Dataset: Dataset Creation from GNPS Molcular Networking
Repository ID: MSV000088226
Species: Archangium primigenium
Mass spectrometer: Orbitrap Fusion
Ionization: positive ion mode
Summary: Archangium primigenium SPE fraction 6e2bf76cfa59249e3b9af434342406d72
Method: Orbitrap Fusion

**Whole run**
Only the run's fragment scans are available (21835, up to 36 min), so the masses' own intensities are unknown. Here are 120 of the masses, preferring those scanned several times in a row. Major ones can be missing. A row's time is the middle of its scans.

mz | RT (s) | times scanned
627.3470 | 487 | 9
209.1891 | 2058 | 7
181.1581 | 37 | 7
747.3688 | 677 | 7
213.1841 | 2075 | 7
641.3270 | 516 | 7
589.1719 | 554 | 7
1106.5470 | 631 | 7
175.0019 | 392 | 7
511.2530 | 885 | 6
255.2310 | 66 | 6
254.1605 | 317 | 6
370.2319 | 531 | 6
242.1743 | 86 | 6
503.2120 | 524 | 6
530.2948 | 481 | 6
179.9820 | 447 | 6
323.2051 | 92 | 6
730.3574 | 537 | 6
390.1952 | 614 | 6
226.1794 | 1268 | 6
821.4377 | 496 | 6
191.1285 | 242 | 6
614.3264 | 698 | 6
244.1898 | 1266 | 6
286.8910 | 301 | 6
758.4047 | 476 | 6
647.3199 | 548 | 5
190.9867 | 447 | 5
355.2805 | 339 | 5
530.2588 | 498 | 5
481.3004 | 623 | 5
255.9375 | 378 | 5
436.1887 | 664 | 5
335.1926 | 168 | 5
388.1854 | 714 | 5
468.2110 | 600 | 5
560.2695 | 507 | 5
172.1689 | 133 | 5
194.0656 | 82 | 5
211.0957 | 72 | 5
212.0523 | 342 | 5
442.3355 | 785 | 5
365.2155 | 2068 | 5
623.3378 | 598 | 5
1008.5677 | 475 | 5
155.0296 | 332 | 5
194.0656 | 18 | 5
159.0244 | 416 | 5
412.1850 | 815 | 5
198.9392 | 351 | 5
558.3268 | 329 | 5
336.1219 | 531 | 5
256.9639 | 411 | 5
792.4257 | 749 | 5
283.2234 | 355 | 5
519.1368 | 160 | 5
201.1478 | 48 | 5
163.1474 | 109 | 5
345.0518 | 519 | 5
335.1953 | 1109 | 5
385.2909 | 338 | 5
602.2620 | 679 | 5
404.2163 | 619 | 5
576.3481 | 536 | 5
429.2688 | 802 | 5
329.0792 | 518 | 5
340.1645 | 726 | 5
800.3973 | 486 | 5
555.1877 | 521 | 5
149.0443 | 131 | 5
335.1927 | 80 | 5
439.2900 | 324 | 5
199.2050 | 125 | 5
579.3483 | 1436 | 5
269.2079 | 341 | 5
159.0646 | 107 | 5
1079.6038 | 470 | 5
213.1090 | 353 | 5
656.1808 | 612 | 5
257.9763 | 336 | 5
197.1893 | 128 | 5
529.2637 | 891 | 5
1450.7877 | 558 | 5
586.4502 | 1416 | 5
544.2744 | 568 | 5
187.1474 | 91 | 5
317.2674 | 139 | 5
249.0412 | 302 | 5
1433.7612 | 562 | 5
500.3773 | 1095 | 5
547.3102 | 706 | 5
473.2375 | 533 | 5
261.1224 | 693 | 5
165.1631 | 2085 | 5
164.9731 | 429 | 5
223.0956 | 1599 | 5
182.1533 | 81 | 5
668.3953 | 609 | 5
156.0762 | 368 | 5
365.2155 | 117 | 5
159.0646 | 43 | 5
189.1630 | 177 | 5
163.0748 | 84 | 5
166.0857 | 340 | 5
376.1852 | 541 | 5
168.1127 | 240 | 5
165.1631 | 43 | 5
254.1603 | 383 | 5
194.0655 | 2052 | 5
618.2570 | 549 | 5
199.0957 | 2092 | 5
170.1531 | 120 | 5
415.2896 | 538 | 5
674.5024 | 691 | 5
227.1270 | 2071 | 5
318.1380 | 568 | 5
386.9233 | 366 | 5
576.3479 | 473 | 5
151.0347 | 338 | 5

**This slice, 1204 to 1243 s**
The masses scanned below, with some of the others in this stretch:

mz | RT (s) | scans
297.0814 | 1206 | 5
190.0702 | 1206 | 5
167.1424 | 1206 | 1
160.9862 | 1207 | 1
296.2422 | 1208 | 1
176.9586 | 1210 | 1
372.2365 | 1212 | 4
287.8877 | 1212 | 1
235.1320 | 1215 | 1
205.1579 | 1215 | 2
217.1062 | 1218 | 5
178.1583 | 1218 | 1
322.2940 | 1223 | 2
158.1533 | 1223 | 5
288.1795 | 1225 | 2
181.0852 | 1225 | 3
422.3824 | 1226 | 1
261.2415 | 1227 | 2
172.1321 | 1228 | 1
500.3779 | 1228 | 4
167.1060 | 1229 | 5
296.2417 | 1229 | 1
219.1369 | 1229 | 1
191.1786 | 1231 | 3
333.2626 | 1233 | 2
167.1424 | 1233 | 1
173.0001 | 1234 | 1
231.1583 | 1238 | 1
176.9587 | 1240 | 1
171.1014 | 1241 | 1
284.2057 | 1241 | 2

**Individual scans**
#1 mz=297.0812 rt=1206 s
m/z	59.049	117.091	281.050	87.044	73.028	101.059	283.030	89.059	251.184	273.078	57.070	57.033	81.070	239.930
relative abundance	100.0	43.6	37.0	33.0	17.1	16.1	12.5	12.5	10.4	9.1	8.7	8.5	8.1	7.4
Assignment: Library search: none. Formula: undetermined. Low-mass fragments fit 101.059 C5H9O2+, 89.059 C4H9O2+, 87.044 C4H7O2+, 81.070 C6H9+, 73.028 C3H5O2+, 59.049 C3H7O+, 57.070 C4H9+, 57.033 C3H5O+.

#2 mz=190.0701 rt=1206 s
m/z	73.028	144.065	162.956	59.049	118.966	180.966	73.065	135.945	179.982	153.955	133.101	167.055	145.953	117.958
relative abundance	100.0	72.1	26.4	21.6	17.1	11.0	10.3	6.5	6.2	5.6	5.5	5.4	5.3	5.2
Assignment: Likely formula C7H11NO5 ([M+H]+, ion C7H12NO5+). Confidence 0.88.
Annotated peaks:
- 144.065: C6H10NO3+ (CH2O2 lost)
- 73.065: C4H9O+ (C3H3NO4 lost)
- 73.028: C3H5O2+ (C4H7NO3 lost)
- 59.049: C3H7O+ (C4H5NO4 lost)

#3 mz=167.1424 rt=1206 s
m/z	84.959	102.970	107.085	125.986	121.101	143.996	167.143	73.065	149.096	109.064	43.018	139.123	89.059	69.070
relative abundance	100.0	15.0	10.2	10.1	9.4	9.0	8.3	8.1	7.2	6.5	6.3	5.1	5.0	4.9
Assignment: Likely formula C11H18O ([M+H]+, ion C11H19O+). Some main peaks are unassigned, so the spectrum may be mixed.

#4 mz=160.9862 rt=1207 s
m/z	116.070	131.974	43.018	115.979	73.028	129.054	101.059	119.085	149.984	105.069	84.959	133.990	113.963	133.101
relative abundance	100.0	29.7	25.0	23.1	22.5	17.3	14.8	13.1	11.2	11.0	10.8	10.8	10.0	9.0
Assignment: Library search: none. Formula: undetermined.

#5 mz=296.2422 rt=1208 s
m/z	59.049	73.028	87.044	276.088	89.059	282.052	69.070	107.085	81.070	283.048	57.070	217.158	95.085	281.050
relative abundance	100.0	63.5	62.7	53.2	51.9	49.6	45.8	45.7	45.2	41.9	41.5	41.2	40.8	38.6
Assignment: Ion formula C14H34NO5+; adduct and structure open. A better scan would help confirm this. Confidence 0.95.
Annotated peaks:
- 107.085: C8H11+
- 95.085: C7H11+
- 89.059: C4H9O2+
- 87.044: C4H7O2+
- 81.070: C6H9+
- 73.028: C3H5O2+
- 69.070: C5H9+
- 59.049: C3H7O+
- 57.070: C4H9+

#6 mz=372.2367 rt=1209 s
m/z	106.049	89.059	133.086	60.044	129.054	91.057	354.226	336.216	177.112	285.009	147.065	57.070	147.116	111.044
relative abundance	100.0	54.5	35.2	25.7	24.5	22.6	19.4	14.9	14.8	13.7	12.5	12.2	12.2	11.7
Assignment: Likely formula C19H33NO6 ([M+H]+, ion C19H34NO6+). Confidence 0.96.
Annotated peaks:
- 354.226: C19H32NO5+ (H2O lost)
- 336.216: C19H30NO4+ (2 H2O lost)
- 177.112: C8H17O4+ (C11H17NO2 lost)
- 147.116: C11H15+
- 147.065: C6H11O4+
- 133.086: C6H13O3+
- 129.054: C6H9O3+
- 111.044: C6H7O2+
- 106.049: C3H8NO3+
- 89.059: C4H9O2+
- 60.044: C2H6NO+
- 57.070: C4H9+

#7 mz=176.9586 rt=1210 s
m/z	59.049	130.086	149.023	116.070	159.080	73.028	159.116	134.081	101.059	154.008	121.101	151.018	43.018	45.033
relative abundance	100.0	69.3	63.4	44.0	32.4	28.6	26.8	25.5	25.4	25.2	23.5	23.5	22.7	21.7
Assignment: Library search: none. Formula: undetermined.

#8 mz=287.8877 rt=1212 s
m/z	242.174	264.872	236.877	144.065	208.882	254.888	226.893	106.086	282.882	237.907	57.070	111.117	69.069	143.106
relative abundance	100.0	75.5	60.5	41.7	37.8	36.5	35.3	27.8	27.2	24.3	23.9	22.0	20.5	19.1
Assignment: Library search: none. Formula: undetermined. Low-mass fragments fit 69.069 C5H9+, 57.070 C4H9+.

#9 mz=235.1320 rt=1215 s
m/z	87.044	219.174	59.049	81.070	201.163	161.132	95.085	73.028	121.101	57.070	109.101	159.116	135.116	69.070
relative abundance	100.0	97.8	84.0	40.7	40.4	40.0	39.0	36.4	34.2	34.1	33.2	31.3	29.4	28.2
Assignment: Likely formula C14H18O3 ([M+H]+, ion C14H19O3+). Confidence 0.78.
Annotated peaks:
- 161.132: C12H17+ (C2H2O3 lost)
- 159.116: C12H15+ (C2H4O3 lost)
- 135.116: C10H15+ (C4H4O3 lost)
- 121.101: C9H13+ (C5H6O3 lost)
- 109.101: C8H13+ (C6H6O3 lost)
- 95.085: C7H11+ (C7H8O3 lost)
- 87.044: C4H7O2+ (C10H12O lost)
- 81.070: C6H9+ (C8H10O3 lost)
- 73.028: C3H5O2+ (C11H14O lost)
- 69.070: C5H9+ (C9H10O3 lost)
- 59.049: C3H7O+ (C11H12O2 lost)
- 57.070: C4H9+ (C10H10O3 lost)

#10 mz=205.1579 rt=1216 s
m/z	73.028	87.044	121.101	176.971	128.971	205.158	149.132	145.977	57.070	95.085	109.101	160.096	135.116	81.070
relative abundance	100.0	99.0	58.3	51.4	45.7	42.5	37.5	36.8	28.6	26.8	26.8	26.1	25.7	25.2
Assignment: Ion formula C14H21O+; adduct and structure open.

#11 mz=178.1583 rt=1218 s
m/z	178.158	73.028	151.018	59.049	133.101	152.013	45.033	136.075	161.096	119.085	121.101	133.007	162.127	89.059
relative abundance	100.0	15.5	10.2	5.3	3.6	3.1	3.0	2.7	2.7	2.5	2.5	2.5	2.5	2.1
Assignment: Likely formula C12H19N ([M+H]+, ion C12H20N+).

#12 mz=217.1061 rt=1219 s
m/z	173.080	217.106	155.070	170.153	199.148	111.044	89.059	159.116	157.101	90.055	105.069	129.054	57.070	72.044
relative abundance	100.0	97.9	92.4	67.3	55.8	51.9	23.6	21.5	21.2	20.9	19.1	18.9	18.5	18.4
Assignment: Tentatively Lactone G (AA-DEG), O=C1CCCCC(=O)OCCOCCO1 or a related isomer (C10H16O5, [M+H]+). Confidence 0.53.
Structure candidates for C10H16O5 [M+H]+, most likely first:
- Lactone G (AA-DEG), O=C1CCCCC(=O)OCCOCCO1, p=25%
- none of these, p=75%
Annotated peaks:
- 217.106: precursor
- 173.080: C8H13O4+ (C2H4O lost)
- 155.070: C8H11O3+ (C2H6O2 lost)
- 129.054: C6H9O3+ (C4H8O2 lost)
- 111.044: C6H7O2+ (C4H10O3 lost)
- 105.069: C8H9+
- 89.059: C4H9O2+ (C6H8O3 lost)
- 57.070: C4H9+ (C6H8O5 lost)

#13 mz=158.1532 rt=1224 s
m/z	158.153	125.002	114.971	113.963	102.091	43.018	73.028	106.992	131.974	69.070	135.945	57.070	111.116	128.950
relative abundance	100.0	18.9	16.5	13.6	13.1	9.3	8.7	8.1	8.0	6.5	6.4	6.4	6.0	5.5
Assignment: Likely formula C9H19NO ([M+H]+, ion C9H20NO+).

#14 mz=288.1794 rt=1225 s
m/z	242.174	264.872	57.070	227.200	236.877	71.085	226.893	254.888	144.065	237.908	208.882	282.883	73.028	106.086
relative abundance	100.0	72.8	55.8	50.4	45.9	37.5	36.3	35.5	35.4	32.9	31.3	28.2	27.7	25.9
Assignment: Likely formula C14H25NO5 ([M+H]+, ion C14H26NO5+). Confidence 0.87.
Annotated peaks:
- 242.174: C13H24NO3+ (CH2O2 lost)
- 144.065: C6H10NO3+ (C8H16O2 lost)
- 106.086: C4H12NO2+ (C10H14O3 lost)
- 73.028: C3H5O2+
- 71.085: C5H11+
- 57.070: C4H9+

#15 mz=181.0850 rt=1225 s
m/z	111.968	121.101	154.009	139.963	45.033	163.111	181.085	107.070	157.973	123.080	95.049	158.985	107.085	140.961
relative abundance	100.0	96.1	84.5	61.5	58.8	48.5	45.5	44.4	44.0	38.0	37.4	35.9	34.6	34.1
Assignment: Likely formula C10H12O3 ([M+H]+, ion C10H13O3+).

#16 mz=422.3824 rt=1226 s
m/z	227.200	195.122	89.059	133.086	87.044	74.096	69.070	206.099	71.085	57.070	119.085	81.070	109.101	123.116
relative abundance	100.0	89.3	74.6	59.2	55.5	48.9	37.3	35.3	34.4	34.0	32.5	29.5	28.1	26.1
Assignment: Tentative composition C23H52NO5+. This spectrum alone may not be enough to confirm it. Confidence 0.73.
Annotated peaks:
- 227.200: C14H27O2+
- 195.122: C8H19O5+
- 123.116: C9H15+
- 119.085: C9H11+
- 109.101: C8H13+
- 87.044: C4H7O2+
- 81.070: C6H9+
- 71.085: C5H11+
- 69.070: C5H9+
- 57.070: C4H9+

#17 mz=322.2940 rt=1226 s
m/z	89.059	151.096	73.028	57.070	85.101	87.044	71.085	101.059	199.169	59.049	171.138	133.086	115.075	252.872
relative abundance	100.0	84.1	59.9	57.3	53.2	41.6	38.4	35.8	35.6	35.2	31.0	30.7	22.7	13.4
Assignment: Likely formula C17H36O4 ([M+NH4]+, ion C17H40NO4+). Confidence 0.97.
Annotated peaks:
- 171.138: C10H19O2+
- 151.096: C6H15O4+ (C11H25N lost)
- 115.075: C6H11O2+
- 101.059: C5H9O2+
- 87.044: C4H7O2+
- 85.101: C6H13+
- 73.028: C3H5O2+
- 71.085: C5H11+
- 59.049: C3H7O+
- 57.070: C4H9+

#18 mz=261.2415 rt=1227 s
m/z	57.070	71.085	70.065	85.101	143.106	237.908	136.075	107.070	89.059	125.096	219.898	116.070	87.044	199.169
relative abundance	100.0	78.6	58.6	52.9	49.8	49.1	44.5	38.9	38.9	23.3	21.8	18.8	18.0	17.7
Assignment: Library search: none. Formula: undetermined. Low-mass fragments fit 107.070 C4H11O3+, 89.059 C4H9O2+, 85.101 C6H13+, 71.085 C5H11+, 57.070 C4H9+. Commonly read as 89.059 (polyethylene glycol unit), though other structures fit.

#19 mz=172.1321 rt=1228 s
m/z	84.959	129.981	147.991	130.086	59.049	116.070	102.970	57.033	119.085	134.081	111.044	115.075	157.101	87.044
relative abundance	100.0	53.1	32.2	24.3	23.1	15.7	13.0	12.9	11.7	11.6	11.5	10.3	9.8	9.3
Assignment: Tentative composition C9H18NO2+. Some main peaks are unassigned, so the spectrum may be mixed.

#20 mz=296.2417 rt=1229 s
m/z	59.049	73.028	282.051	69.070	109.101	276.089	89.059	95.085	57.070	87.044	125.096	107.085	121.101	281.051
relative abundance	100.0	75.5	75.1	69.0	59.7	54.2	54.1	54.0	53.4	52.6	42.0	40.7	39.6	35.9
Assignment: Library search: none. Formula: undetermined. Low-mass fragments fit 121.101 C9H13+, 109.101 C8H13+, 107.085 C8H11+, 95.085 C7H11+, 89.059 C4H9O2+, 87.044 C4H7O2+, 73.028 C3H5O2+, 69.070 C5H9+, 59.049 C3H7O+, 57.070 C4H9+. Commonly read as 89.059 (polyethylene glycol unit), though other structures fit.

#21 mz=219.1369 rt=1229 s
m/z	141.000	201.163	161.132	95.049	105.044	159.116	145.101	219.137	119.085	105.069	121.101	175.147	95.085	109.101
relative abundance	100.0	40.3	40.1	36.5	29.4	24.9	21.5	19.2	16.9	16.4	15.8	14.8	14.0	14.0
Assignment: Likely formula C14H18O2 ([M+H]+, ion C14H19O2+). Confidence 0.77.
Annotated peaks:
- 219.137: precursor
- 175.147: C13H19+ (CO2 lost)
- 161.132: C12H17+ (C2H2O2 lost)
- 159.116: C12H15+ (C2H4O2 lost)
- 145.101: C11H13+ (C3H6O2 lost)
- 121.101: C9H13+ (C5H6O2 lost)
- 119.085: C9H11+ (C5H8O2 lost)
- 109.101: C8H13+ (C6H6O2 lost)
- 105.069: C8H9+ (C6H10O2 lost)
- 95.085: C7H11+ (C7H8O2 lost)
- 95.049: C6H7O+ (C8H12O lost)

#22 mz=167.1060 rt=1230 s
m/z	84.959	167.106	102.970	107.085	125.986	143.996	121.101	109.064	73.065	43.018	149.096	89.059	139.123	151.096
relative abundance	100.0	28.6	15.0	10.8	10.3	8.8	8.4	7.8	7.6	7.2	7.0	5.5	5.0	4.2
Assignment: Likely formula C10H14O2 ([M+H]+, ion C10H15O2+). Some main peaks are unassigned, so the spectrum may be mixed.

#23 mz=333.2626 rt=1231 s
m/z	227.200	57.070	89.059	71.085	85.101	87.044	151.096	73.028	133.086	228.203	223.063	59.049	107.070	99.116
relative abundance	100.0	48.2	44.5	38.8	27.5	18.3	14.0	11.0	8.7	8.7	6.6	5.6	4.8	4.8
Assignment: Likely formula C18H36O5 ([M+H]+, ion C18H37O5+). Confidence 0.99.
Structure candidates for C18H36O5 [M+H]+, most likely first:
- 2-[2-(2-hydroxyethoxy)ethoxy]ethyl 2-butyloctanoate, CCCCCCC(CCCC)C(=O)OCCOCCOCCO, p=9%
- 2-[2-(2-hydroxyethoxy)ethoxy]ethyl dodecanoate, CCCCCCCCCCCC(=O)OCCOCCOCCO, p=5%
- none of these, p=86%
Annotated peaks:
- 227.200: C14H27O2+ (C4H10O3 lost)
- 151.096: C6H15O4+ (C12H22O lost)
- 107.070: C4H11O3+
- 99.116: C7H15+
- 87.044: C4H7O2+
- 85.101: C6H13+
- 73.028: C3H5O2+
- 71.085: C5H11+
- 59.049: C3H7O+
- 57.070: C4H9+

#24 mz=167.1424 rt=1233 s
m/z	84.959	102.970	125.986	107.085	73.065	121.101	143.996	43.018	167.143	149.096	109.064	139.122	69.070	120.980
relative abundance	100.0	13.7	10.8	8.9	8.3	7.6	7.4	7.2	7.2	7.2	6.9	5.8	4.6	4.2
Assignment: Ion formula C11H19O+; adduct and structure open. Some main peaks are unassigned, so the spectrum may be mixed.

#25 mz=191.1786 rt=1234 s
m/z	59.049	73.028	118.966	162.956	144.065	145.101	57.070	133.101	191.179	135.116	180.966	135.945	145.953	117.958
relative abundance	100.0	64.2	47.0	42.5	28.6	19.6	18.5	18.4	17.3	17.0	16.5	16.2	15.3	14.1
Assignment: Tentative composition C14H23+. This spectrum alone may not be enough to confirm it. Some main peaks are unassigned, so the spectrum may be mixed.

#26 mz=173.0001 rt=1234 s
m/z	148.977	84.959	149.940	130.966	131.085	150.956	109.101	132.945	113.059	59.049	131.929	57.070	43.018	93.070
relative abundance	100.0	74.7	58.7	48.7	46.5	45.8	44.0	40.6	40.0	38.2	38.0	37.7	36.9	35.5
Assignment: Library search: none. Formula: undetermined. Low-mass fragments fit 43.018 C2H3O+.

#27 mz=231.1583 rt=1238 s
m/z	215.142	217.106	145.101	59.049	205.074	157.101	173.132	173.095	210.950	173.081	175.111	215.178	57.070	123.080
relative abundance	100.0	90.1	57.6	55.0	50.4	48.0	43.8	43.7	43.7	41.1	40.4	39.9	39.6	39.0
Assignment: Tentative composition C12H23O4+. Confidence 0.88.
Annotated peaks:
- 173.081: C8H13O4+ (C4H10 lost)
- 145.101: C11H13+
- 123.080: C8H11O+
- 59.049: C3H7O+ (C9H16O3 lost)
- 57.070: C4H9+ (C8H14O4 lost)

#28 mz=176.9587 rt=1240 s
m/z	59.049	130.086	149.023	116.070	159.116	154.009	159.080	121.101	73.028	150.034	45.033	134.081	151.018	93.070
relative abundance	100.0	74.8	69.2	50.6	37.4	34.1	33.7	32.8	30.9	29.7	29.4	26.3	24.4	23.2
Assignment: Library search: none. Formula: undetermined.

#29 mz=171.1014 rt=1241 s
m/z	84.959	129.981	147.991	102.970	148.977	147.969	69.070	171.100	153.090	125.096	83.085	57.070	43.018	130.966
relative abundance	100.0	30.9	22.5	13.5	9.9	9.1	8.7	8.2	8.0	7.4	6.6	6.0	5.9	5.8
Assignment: Tentative composition C9H15O3+. This ion alone may not settle the call. Some main peaks are unassigned, so the spectrum may be mixed.

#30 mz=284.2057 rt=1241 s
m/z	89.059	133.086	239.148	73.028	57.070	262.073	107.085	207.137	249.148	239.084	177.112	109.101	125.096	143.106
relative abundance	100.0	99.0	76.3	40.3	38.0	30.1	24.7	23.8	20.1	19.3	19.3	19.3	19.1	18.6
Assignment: Tentative composition C12H30NO6+. This spectrum alone may not be enough to confirm it. Confidence 0.78.
Structure candidates for C12H26O6 [M+NH4]+, most likely first:
- 3,6,9,12,15-Pentaoxaheptadecan-1-ol, CCOCCOCCOCCOCCOCCO, p=39%
- none of these, p=61%
Annotated peaks:
- 239.148: C10H23O6+ (C2H7N lost)
- 143.106: C8H15O2+
- 133.086: C6H13O3+
- 125.096: C8H13O+
- 109.101: C8H13+
- 107.085: C8H11+
- 89.059: C4H9O2+
- 73.028: C3H5O2+
- 57.070: C4H9+

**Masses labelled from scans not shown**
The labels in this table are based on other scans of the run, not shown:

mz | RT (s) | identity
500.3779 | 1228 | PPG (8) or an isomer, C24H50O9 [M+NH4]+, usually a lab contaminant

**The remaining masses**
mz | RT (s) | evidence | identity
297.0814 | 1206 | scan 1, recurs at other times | unknown (perhaps background, or a peak's tail)
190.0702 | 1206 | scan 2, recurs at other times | probably C7H11NO5 [M+H]+ (perhaps background, or a peak's tail)
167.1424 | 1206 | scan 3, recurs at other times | probably C11H18O [M+H]+ (the spectrum may be mixed) (perhaps background, or a peak's tail)
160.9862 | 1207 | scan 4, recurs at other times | unknown (perhaps background, or a peak's tail)
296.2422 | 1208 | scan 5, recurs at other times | probably C14H34NO5+ (perhaps background, or a peak's tail)
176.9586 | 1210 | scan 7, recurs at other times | unknown (perhaps background, or a peak's tail)
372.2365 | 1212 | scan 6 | probably C19H33NO6 [M+H]+
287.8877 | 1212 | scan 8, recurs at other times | unknown (perhaps background, or a peak's tail)
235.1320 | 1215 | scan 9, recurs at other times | probably C14H18O3 [M+H]+ (perhaps background, or a peak's tail)
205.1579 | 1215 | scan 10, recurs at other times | probably C14H21O+ (perhaps background, or a peak's tail)
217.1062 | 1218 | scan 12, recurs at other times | tentatively Lactone G (AA-DEG) or an isomer, C10H16O5 [M+H]+, usually a lab contaminant (perhaps background, or a peak's tail)
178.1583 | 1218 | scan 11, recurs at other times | probably C12H19N [M+H]+ (perhaps background, or a peak's tail)
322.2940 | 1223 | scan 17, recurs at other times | probably C17H36O4 [M+NH4]+ (perhaps background, or a peak's tail)
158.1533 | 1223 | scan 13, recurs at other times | probably C9H19NO [M+H]+ (perhaps background, or a peak's tail)
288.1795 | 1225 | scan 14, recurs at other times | probably C14H25NO5 [M+H]+ (perhaps background, or a peak's tail)
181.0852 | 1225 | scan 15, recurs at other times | probably C10H12O3 [M+H]+ (perhaps background, or a peak's tail)
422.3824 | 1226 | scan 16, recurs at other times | tentatively C23H52NO5+ (perhaps background, or a peak's tail)
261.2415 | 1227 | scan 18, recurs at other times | unknown (perhaps background, or a peak's tail)
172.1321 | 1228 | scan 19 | tentatively C9H18NO2+ (the spectrum may be mixed)
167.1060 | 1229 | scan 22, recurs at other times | probably C10H14O2 [M+H]+ (the spectrum may be mixed) (perhaps background, or a peak's tail)
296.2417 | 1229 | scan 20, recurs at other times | unknown (perhaps background, or a peak's tail)
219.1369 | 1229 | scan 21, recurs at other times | probably C14H18O2 [M+H]+ (perhaps background, or a peak's tail)
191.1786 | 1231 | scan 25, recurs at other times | tentatively C14H23+ (the spectrum may be mixed) (perhaps background, or a peak's tail)
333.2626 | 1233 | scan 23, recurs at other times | probably C18H36O5 [M+H]+ (perhaps background, or a peak's tail)
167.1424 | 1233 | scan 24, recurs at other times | probably C11H19O+ (the spectrum may be mixed) (perhaps background, or a peak's tail)
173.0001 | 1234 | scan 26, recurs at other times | unknown (perhaps background, or a peak's tail)
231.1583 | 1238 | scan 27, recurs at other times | tentatively C12H23O4+ (perhaps background, or a peak's tail)
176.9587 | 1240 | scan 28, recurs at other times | unknown (perhaps background, or a peak's tail)
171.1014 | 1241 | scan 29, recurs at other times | tentatively C9H15O3+ (the spectrum may be mixed) (perhaps background, or a peak's tail)
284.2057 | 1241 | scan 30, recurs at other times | tentatively C12H30NO6+ (perhaps background, or a peak's tail)